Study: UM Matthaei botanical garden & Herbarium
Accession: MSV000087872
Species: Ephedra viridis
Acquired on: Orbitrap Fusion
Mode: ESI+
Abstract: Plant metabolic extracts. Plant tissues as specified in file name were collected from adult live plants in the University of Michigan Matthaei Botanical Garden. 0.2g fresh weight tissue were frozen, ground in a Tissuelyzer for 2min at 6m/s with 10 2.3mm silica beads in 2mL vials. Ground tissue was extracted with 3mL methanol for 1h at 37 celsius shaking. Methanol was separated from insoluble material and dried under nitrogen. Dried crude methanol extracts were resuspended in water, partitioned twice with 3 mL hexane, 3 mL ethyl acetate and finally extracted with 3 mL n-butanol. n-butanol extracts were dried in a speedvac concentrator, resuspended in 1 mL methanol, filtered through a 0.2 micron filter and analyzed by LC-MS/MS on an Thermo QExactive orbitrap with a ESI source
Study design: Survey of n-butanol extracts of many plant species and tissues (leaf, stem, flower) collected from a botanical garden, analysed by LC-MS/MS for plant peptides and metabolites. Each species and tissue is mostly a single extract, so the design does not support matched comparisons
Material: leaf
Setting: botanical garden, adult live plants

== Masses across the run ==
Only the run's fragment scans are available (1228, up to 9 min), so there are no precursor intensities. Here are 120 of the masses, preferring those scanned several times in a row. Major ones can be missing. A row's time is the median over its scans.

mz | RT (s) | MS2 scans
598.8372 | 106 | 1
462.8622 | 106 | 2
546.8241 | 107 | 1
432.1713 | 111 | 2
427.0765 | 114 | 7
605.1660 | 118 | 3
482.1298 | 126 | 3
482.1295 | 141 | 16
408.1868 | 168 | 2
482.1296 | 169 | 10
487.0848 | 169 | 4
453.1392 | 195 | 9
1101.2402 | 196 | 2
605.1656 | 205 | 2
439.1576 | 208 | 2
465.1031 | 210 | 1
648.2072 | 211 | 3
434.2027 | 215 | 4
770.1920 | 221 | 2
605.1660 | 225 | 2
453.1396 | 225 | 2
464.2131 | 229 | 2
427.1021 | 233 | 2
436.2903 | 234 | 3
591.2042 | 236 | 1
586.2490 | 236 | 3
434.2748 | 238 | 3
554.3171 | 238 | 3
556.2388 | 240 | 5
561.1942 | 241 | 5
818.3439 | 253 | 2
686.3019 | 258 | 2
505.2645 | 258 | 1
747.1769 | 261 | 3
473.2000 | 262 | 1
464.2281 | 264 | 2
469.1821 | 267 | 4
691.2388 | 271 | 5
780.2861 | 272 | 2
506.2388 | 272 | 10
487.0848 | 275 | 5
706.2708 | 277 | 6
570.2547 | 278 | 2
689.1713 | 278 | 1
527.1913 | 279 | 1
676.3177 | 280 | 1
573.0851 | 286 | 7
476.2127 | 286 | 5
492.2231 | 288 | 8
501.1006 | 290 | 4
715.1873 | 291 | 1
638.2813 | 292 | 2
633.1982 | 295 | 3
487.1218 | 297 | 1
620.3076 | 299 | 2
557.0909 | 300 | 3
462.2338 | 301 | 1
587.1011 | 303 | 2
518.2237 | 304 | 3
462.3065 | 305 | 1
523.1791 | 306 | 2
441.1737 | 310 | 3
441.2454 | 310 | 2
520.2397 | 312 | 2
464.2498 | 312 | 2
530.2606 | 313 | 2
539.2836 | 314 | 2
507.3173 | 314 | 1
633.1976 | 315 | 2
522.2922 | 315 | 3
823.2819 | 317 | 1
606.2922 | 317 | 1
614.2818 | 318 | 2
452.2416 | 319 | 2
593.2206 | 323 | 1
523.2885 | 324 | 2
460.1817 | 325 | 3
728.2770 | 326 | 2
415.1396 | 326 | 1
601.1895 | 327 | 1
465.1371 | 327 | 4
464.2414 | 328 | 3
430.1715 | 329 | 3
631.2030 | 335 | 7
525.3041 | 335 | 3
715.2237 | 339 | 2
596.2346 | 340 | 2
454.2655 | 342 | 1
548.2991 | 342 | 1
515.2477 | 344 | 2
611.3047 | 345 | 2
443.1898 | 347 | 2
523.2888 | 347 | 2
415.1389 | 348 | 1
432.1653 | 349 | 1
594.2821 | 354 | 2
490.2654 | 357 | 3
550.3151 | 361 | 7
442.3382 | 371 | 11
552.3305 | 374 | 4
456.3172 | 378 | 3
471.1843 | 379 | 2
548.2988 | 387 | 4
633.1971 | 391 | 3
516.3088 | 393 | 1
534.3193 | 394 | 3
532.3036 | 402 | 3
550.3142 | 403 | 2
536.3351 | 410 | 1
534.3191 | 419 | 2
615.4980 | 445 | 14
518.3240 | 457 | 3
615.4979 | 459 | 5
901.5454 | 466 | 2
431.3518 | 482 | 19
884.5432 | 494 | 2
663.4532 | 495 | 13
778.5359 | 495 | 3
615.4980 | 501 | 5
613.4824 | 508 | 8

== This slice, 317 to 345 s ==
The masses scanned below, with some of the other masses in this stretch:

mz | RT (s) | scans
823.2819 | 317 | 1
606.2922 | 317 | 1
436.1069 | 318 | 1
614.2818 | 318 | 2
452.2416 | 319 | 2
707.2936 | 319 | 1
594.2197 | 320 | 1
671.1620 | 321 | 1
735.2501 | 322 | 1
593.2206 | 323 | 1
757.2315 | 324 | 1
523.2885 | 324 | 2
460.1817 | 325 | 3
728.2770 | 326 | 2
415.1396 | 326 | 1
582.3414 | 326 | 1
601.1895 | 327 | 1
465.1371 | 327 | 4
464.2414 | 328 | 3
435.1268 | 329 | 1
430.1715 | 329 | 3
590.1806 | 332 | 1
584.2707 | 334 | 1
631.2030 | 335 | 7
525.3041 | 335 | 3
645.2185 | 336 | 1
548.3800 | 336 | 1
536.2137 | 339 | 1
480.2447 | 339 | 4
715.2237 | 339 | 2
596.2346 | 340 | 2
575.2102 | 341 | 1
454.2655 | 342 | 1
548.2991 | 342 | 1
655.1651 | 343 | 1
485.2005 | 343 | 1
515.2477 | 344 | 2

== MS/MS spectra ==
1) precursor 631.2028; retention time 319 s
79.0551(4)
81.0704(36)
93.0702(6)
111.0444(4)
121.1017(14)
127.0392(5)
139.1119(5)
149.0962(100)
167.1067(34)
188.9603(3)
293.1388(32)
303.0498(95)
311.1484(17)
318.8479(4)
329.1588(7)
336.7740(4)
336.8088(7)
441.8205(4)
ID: Assigned ions: 303.0498 C15H11O7+, 167.1067 C10H15O2+, 149.0962 C10H13O+, 81.0704 C6H9+. Tentatively Cypellogin A, CC(C)(O)C1CC=C(C(=O)OCC2OC(Oc3c(-c4ccc(O)c(O)c4)oc4cc(O)cc(O)c4c3=O)C(O)C(O)C2O)CC1 or a related isomer (C31H34O14, [M+H]+). Confidence 0.52.
Structure candidates for C31H34O14 [M+H]+, most likely first: Cypellogin A, CC(C)(O)C1CC=C(C(=O)OCC2OC(Oc3c(-c4ccc(O)c(O)c4)oc4cc(O)cc(O)c4c3=O)C(O)C(O)C2O)CC1, p=0.27 | CC(C)(O)C1CC=C(C(=O)OCC2OC(Oc3ccc(-c4oc5cc(O)cc(O)c5c(=O)c4O)cc3O)C(O)C(O)C2O)CC1, p=0.10 | other, p=0.63

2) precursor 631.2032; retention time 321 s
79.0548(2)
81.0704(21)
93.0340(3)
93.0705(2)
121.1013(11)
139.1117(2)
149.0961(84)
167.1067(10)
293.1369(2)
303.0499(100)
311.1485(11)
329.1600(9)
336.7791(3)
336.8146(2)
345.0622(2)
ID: Fragments: 303.0499 C15H11O7+, 149.0961 C10H13O+. Tentatively Cypellogin A, CC(C)(O)C1CC=C(C(=O)OCC2OC(Oc3c(-c4ccc(O)c(O)c4)oc4cc(O)cc(O)c4c3=O)C(O)C(O)C2O)CC1 or a related isomer (C31H34O14, [M+H]+). Confidence 0.52. Class: Flavonoids.
Structure candidates for C31H34O14 [M+H]+, most likely first: Cypellogin A, CC(C)(O)C1CC=C(C(=O)OCC2OC(Oc3c(-c4ccc(O)c(O)c4)oc4cc(O)cc(O)c4c3=O)C(O)C(O)C2O)CC1, p=0.27 | CC(C)(O)C1CC=C(C(=O)OCC2OC(Oc3ccc(-c4oc5cc(O)cc(O)c5c(=O)c4O)cc3O)C(O)C(O)C2O)CC1, p=0.10 | other, p=0.63

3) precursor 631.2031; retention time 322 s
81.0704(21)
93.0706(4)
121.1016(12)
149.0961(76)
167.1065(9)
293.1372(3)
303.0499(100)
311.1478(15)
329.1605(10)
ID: Assigned product ions: 311.1478 C16H23O6+, 303.0499 C15H11O7+, 149.0961 C10H13O+, 81.0704 C6H9+. Tentatively Cypellogin A, CC(C)(O)C1CC=C(C(=O)OCC2OC(Oc3c(-c4ccc(O)c(O)c4)oc4cc(O)cc(O)c4c3=O)C(O)C(O)C2O)CC1 or a related isomer (C31H34O14, [M+H]+). Confidence 0.52. Class: Flavonoids.
Structure candidates for C31H34O14 [M+H]+, most likely first: Cypellogin A, CC(C)(O)C1CC=C(C(=O)OCC2OC(Oc3c(-c4ccc(O)c(O)c4)oc4cc(O)cc(O)c4c3=O)C(O)C(O)C2O)CC1, p=0.27 | CC(C)(O)C1CC=C(C(=O)OCC2OC(Oc3ccc(-c4oc5cc(O)cc(O)c5c(=O)c4O)cc3O)C(O)C(O)C2O)CC1, p=0.10 | other, p=0.63

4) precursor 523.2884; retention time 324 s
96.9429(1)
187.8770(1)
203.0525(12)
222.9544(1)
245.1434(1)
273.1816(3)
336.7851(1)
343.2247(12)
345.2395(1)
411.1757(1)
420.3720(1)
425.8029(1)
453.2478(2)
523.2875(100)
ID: Fragment formulas: 345.2395 C20H34NaO3+, 343.2247 C20H32NaO3+, 273.1816 C16H26NaO2+, 203.0525 C6H12NaO6+. Likely formula C26H44O9 ([M+Na]+, ion C26H44NaO9+). Confidence 0.90.

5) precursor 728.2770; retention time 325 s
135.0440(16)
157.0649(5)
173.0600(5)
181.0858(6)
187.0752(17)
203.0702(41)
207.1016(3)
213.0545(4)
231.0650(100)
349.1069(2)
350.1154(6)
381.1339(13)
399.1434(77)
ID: Assigned ions: 399.1434 C22H23O7+, 231.0650 C13H11O4+, 203.0702 C12H11O3+. Likely formula C33H42O17 ([M+NH4]+, ion C33H46NO17+). Confidence 0.99.
Structure candidates for C33H42O17 [M+NH4]+, most likely first: COc1cc(C2c3cc4c(cc3CC(CO)C2C(=O)OC2OC(COC3OCC(O)C(O)C3O)C(O)C(O)C2O)OCO4)cc(OC)c1OC (in silico), p=0.10 | other, p=0.90

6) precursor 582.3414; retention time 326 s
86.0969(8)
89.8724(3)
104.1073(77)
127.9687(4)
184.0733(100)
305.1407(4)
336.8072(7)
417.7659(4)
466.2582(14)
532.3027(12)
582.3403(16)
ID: Fragments with one fitting formula: 104.1073 C5H14NO+, 86.0969 C5H12N+. Formula candidates: C27H53NO10P+, score 0.37.

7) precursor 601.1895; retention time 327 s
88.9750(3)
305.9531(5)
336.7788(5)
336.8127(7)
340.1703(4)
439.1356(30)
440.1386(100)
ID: Neutral losses: C6H10O5 to 439.1356. Best ion formula, uncertain: C28H34NaO13+. Some main peaks are unassigned, so the spectrum may be mixed.

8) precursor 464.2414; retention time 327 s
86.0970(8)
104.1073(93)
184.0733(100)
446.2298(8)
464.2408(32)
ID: Formula candidates: C21H39NO8P+, score 0.87. The first would be C21H38NO8P as [M+H]+. If C21H39NO8P+: assigned product ions: 446.2298 C21H37NO7P+, 184.0733 C5H15NO4P+, 104.1073 C5H14NO+, 86.0970 C5H12N+.

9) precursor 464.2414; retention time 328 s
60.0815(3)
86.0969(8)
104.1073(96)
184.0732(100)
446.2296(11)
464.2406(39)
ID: Neutral losses: H2O to 446.2296. Formula candidates: C21H39NO8P+, score 0.83; C26H35NNaO5+, score 0.08. The first would be C21H38NO8P as [M+H]+. If C21H39NO8P+: assigned ions: 446.2296 C21H37NO7P+, 184.0732 C5H15NO4P+, 104.1073 C5H14NO+.

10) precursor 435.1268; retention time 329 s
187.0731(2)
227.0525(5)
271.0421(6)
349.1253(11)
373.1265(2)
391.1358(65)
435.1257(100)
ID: Likely formula C19H24O10 ([M+Na]+, ion C19H24NaO10+). Confidence 0.98.
Structure candidates for C19H24O10 [M+Na]+, most likely first: C=CCc1ccc(OC2OC(COC(=O)CC(=O)O)C(O)C(O)C2O)c(OC)c1, p=0.45 | other, p=0.55

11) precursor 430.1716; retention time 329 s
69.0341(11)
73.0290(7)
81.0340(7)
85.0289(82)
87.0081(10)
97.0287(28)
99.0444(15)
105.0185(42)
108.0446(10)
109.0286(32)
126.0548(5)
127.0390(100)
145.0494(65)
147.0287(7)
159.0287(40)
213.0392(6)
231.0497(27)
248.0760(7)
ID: Elutes with scan 10, and together they fit one molecule, C19H24O10, as [M+Na]+ there and [M+NH4]+ here. Tentatively C=CCc1ccc(OC2OC(COC(=O)CC(=O)O)C(O)C(O)C2O)c(OC)c1 or a related isomer (C19H24O10, [M+NH4]+). Confidence 0.50.
Structure candidates for C19H24O10 [M+NH4]+, most likely first: C=CCc1ccc(OC2OC(COC(=O)CC(=O)O)C(O)C(O)C2O)c(OC)c1, p=0.26 | other, p=0.74

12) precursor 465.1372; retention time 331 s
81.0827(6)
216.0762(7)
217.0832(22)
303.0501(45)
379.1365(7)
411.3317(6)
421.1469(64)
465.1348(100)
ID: Neutral losses: CO2 to 421.1469, C3H2O3 to 379.1365.

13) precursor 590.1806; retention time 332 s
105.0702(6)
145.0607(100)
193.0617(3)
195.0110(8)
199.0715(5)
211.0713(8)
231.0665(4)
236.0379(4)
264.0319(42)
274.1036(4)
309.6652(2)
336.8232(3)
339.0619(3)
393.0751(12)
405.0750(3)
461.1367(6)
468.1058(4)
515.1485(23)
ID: Neutral losses: C2H5NO2 to 515.1485. Fragments with one fitting formula: 145.0607 C5H9N2O3+, 105.0702 C8H9+.

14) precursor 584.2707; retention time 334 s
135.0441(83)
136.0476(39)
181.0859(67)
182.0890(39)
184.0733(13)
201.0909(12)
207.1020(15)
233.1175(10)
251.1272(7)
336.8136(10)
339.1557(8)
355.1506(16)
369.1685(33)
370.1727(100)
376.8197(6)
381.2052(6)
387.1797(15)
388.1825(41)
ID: Fragment formulas: 388.1825 C14H30NO11+, 387.1797 C22H27O6+, 370.1727 C14H28NO10+, 207.1020 C12H15O3+, 181.0859 C10H13O3+, 135.0441 C8H7O2+. Best ion formula, uncertain: C28H42NO12+. Confidence 0.83.

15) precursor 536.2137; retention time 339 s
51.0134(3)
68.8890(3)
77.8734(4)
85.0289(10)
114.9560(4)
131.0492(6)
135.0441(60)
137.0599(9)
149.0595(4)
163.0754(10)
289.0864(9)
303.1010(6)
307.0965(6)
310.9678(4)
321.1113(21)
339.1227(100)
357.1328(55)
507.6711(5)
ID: Assigned product ions: 357.1328 C20H21O6+, 339.1227 C20H19O5+, 135.0441 C8H7O2+. Likely formula C26H30O11 ([M+NH4]+, ion C26H34NO11+). Confidence 0.97. Class: Lignan glycosides.
Structure candidates for C26H30O11 [M+NH4]+, most likely first: COc1cc(CC2C(=O)OCC2Cc2ccc3c(c2)OCO3)ccc1OC1OC(CO)C(O)C(O)C1O (in silico), p=0.16 | other, p=0.84

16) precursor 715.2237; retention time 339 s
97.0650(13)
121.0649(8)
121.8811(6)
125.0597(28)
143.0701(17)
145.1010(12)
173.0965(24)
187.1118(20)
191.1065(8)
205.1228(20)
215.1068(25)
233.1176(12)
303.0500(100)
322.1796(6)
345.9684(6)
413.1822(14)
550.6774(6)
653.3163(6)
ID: Formula candidates: C35H39O16+, score 0.79. The first would be C35H38O16 as [M+H]+. If C35H39O16+: assigned product ions: 303.0500 C15H11O7+, 215.1068 C14H15O2+, 205.1228 C13H17O2+, 187.1118 C13H15O+, 173.0965 C12H13O+, 125.0597 C7H9O2+.

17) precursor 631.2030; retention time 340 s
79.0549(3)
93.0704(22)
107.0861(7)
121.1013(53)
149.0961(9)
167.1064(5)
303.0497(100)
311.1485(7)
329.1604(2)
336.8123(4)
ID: Assigned product ions: 303.0497 C15H11O7+, 149.0961 C10H13O+, 121.1013 C9H13+, 93.0704 C7H9+. Tentatively Cypellogin A, CC(C)(O)C1CC=C(C(=O)OCC2OC(Oc3c(-c4ccc(O)c(O)c4)oc4cc(O)cc(O)c4c3=O)C(O)C(O)C2O)CC1 or a related isomer (C31H34O14, [M+H]+). Confidence 0.52. Class: Flavonoids.
Structure candidates for C31H34O14 [M+H]+, most likely first: Cypellogin A, CC(C)(O)C1CC=C(C(=O)OCC2OC(Oc3c(-c4ccc(O)c(O)c4)oc4cc(O)cc(O)c4c3=O)C(O)C(O)C2O)CC1, p=0.14 | C=CC(C)(O)CCC=C(C)C(=O)OCC1OC(Oc2c(-c3ccc(O)c(O)c3)oc3cc(O)cc(O)c3c2=O)C(O)C(O)C1O (in silico), p=0.05 | other, p=0.81

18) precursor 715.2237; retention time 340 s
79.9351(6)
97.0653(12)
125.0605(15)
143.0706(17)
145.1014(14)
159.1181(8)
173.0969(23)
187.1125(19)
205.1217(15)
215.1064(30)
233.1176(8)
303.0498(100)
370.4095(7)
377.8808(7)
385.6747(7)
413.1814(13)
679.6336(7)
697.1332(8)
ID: Formula candidates: C35H39O16+, score 0.74. The first would be C35H38O16 as [M+H]+. If C35H39O16+: fragment formulas: 303.0498 C15H11O7+, 215.1064 C14H15O2+, 173.0969 C12H13O+.

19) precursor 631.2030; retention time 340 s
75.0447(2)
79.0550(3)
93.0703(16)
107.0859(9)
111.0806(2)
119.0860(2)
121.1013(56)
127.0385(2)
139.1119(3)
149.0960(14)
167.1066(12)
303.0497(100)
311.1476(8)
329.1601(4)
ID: Fragments: 303.0497 C15H11O7+, 121.1013 C9H13+. Tentatively Cypellogin A, CC(C)(O)C1CC=C(C(=O)OCC2OC(Oc3c(-c4ccc(O)c(O)c4)oc4cc(O)cc(O)c4c3=O)C(O)C(O)C2O)CC1 or a related isomer (C31H34O14, [M+H]+). Confidence 0.52. Class: Flavonoids.
Structure candidates for C31H34O14 [M+H]+, most likely first: Cypellogin A, CC(C)(O)C1CC=C(C(=O)OCC2OC(Oc3c(-c4ccc(O)c(O)c4)oc4cc(O)cc(O)c4c3=O)C(O)C(O)C2O)CC1, p=0.14 | C=CC(C)(O)CCC=C(C)C(=O)OCC1OC(Oc2c(-c3ccc(O)c(O)c3)oc3cc(O)cc(O)c3c2=O)C(O)C(O)C1O (in silico), p=0.05 | other, p=0.81

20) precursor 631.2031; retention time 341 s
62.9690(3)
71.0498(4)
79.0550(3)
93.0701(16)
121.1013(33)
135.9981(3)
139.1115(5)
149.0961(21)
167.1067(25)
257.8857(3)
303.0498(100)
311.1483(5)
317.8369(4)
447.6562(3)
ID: Peaks explained: 303.0498 C15H11O7+, 167.1067 C10H15O2+, 149.0961 C10H13O+, 121.1013 C9H13+. Tentatively Cypellogin A, CC(C)(O)C1CC=C(C(=O)OCC2OC(Oc3c(-c4ccc(O)c(O)c4)oc4cc(O)cc(O)c4c3=O)C(O)C(O)C2O)CC1 or a related isomer (C31H34O14, [M+H]+). Confidence 0.52. Class: Flavonoids.
Structure candidates for C31H34O14 [M+H]+, most likely first: Cypellogin A, CC(C)(O)C1CC=C(C(=O)OCC2OC(Oc3c(-c4ccc(O)c(O)c4)oc4cc(O)cc(O)c4c3=O)C(O)C(O)C2O)CC1, p=0.27 | CC(C)(O)C1CC=C(C(=O)OCC2OC(Oc3ccc(-c4oc5cc(O)cc(O)c5c(=O)c4O)cc3O)C(O)C(O)C2O)CC1, p=0.10 | other, p=0.63

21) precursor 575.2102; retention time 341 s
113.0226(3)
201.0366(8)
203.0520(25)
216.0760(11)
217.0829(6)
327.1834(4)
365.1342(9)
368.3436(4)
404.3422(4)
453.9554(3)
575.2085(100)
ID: Fragment formulas: 203.0520 C6H12NaO6+, 201.0366 C6H10NaO6+. Likely formula C27H36O12 ([M+Na]+, ion C27H36NaO12+). Confidence 0.95.
Structure candidates for C27H36O12 [M+Na]+, most likely first: C=CCc1cc(OC)c(OC(CO)C(OC2OC(CO)C(O)C(O)C2O)c2ccc(O)c(OC)c2)c(OC)c1 (in silico), p=0.13 | COCC=Cc1ccc(OC(CO)C(OC2OC(CO)C(O)C(O)C2O)c2ccc(O)c(OC)c2)c(OC)c1 (in silico), p=0.08 | other, p=0.79

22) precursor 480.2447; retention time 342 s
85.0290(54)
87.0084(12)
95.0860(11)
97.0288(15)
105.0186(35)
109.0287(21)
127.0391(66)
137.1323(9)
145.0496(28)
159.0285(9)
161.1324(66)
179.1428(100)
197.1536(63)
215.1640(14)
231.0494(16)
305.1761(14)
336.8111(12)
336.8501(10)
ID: Assigned product ions: 197.1536 C12H21O2+, 179.1428 C12H19O+, 161.1324 C12H17+, 127.0391 C6H7O3+, 105.0186 C3H5O4+, 85.0290 C4H5O2+. Likely formula C21H34O11 ([M+NH4]+, ion C21H38NO11+). Confidence 0.99.

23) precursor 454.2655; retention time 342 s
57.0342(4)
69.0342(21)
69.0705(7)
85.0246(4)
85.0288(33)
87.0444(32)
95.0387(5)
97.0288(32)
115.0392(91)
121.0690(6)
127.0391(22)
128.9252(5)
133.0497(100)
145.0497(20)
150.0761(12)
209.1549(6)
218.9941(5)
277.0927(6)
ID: Assigned product ions: 133.0497 C5H9O4+, 115.0392 C5H7O3+, 85.0288 C4H5O2+. Likely formula C20H36O10 ([M+NH4]+, ion C20H40NO10+). Confidence 0.97. Class: Fatty Acyls.

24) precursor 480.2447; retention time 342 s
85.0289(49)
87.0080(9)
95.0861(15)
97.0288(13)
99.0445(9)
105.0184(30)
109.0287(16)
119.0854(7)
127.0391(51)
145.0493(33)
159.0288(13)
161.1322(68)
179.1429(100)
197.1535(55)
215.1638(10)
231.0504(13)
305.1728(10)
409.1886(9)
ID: Fragments: 197.1535 C12H21O2+, 179.1429 C12H19O+, 161.1322 C12H17+, 127.0391 C6H7O3+. Likely formula C21H34O11 ([M+NH4]+, ion C21H38NO11+). Confidence 0.99.

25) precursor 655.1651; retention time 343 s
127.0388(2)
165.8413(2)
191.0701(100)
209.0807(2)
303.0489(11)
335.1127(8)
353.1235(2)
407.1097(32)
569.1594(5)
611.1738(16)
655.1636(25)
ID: Neutral losses: CO2 to 611.1738. Assigned product ions: 611.1738 C31H31O13+, 191.0701 C11H11O3+. Best ion formula, uncertain: C32H31O15+. Confidence 0.70.

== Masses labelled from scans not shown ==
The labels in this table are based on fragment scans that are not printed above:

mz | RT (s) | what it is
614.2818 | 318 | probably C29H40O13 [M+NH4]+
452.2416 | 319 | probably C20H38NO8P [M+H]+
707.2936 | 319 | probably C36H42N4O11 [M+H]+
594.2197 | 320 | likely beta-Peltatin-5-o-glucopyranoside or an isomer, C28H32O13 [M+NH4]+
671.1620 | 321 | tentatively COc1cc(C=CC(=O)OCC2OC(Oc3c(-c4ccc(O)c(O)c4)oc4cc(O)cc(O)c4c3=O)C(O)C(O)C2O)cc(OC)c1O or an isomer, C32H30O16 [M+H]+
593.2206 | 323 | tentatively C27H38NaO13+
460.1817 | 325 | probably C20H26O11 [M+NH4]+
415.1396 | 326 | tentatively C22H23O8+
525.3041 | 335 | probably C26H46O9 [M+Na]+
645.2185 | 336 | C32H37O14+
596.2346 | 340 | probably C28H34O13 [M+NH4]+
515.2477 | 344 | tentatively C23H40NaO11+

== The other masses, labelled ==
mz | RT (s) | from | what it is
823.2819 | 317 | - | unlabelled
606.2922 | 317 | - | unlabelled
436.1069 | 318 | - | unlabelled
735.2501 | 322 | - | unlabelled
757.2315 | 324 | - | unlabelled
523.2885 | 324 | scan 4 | probably C26H44O9 [M+Na]+
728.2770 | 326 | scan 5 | probably C33H42O17 [M+NH4]+
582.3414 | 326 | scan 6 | unlabelled
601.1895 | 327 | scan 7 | tentatively C28H34NaO13+ (the spectrum may be mixed)
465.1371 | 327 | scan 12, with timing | probably [M+Na]+ of the molecule that gives 460.1817 (C20H26O11)
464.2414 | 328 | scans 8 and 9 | unlabelled
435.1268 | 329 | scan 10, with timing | probably [M+Na]+ of the molecule that gives 430.1715 (C19H24O10)
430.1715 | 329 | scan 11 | tentatively C=CCc1ccc(OC2OC(COC(=O)CC(=O)O)C(O)C(O)C2O)c(OC)c1 or an isomer, C19H24O10 [M+NH4]+
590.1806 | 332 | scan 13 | unlabelled
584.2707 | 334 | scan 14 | tentatively C28H42NO12+
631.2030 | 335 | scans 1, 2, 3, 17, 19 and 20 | tentatively Cypellogin A or an isomer, C31H34O14 [M+H]+
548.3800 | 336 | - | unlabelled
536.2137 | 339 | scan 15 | probably C26H30O11 [M+NH4]+
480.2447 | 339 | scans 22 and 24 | probably C21H34O11 [M+NH4]+
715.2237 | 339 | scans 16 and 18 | unlabelled
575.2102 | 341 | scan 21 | probably C27H36O12 [M+Na]+
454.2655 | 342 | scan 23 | probably C20H36O10 [M+NH4]+
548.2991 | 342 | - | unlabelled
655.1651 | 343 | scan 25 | tentatively C32H31O15+
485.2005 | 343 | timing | probably [M+Na]+ of the molecule that gives 480.2447 (C21H34O11)

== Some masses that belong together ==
- At 325 s, 2 masses probably come from one molecule, C20H26O11: 460.1817 [M+NH4]+ and 465.1371 [M+Na]+.
- At 329 s, 2 masses probably come from one molecule, tentatively C=CCc1ccc(OC2OC(COC(=O)CC(=O)O)C(O)C(O)C2O)c(OC)c1 or an isomer (C19H24O10): 430.1715 [M+NH4]+ and 435.1268 [M+Na]+.
- At 339 s, 2 masses probably come from one molecule, C21H34O11: 480.2447 [M+NH4]+ and 485.2005 [M+Na]+.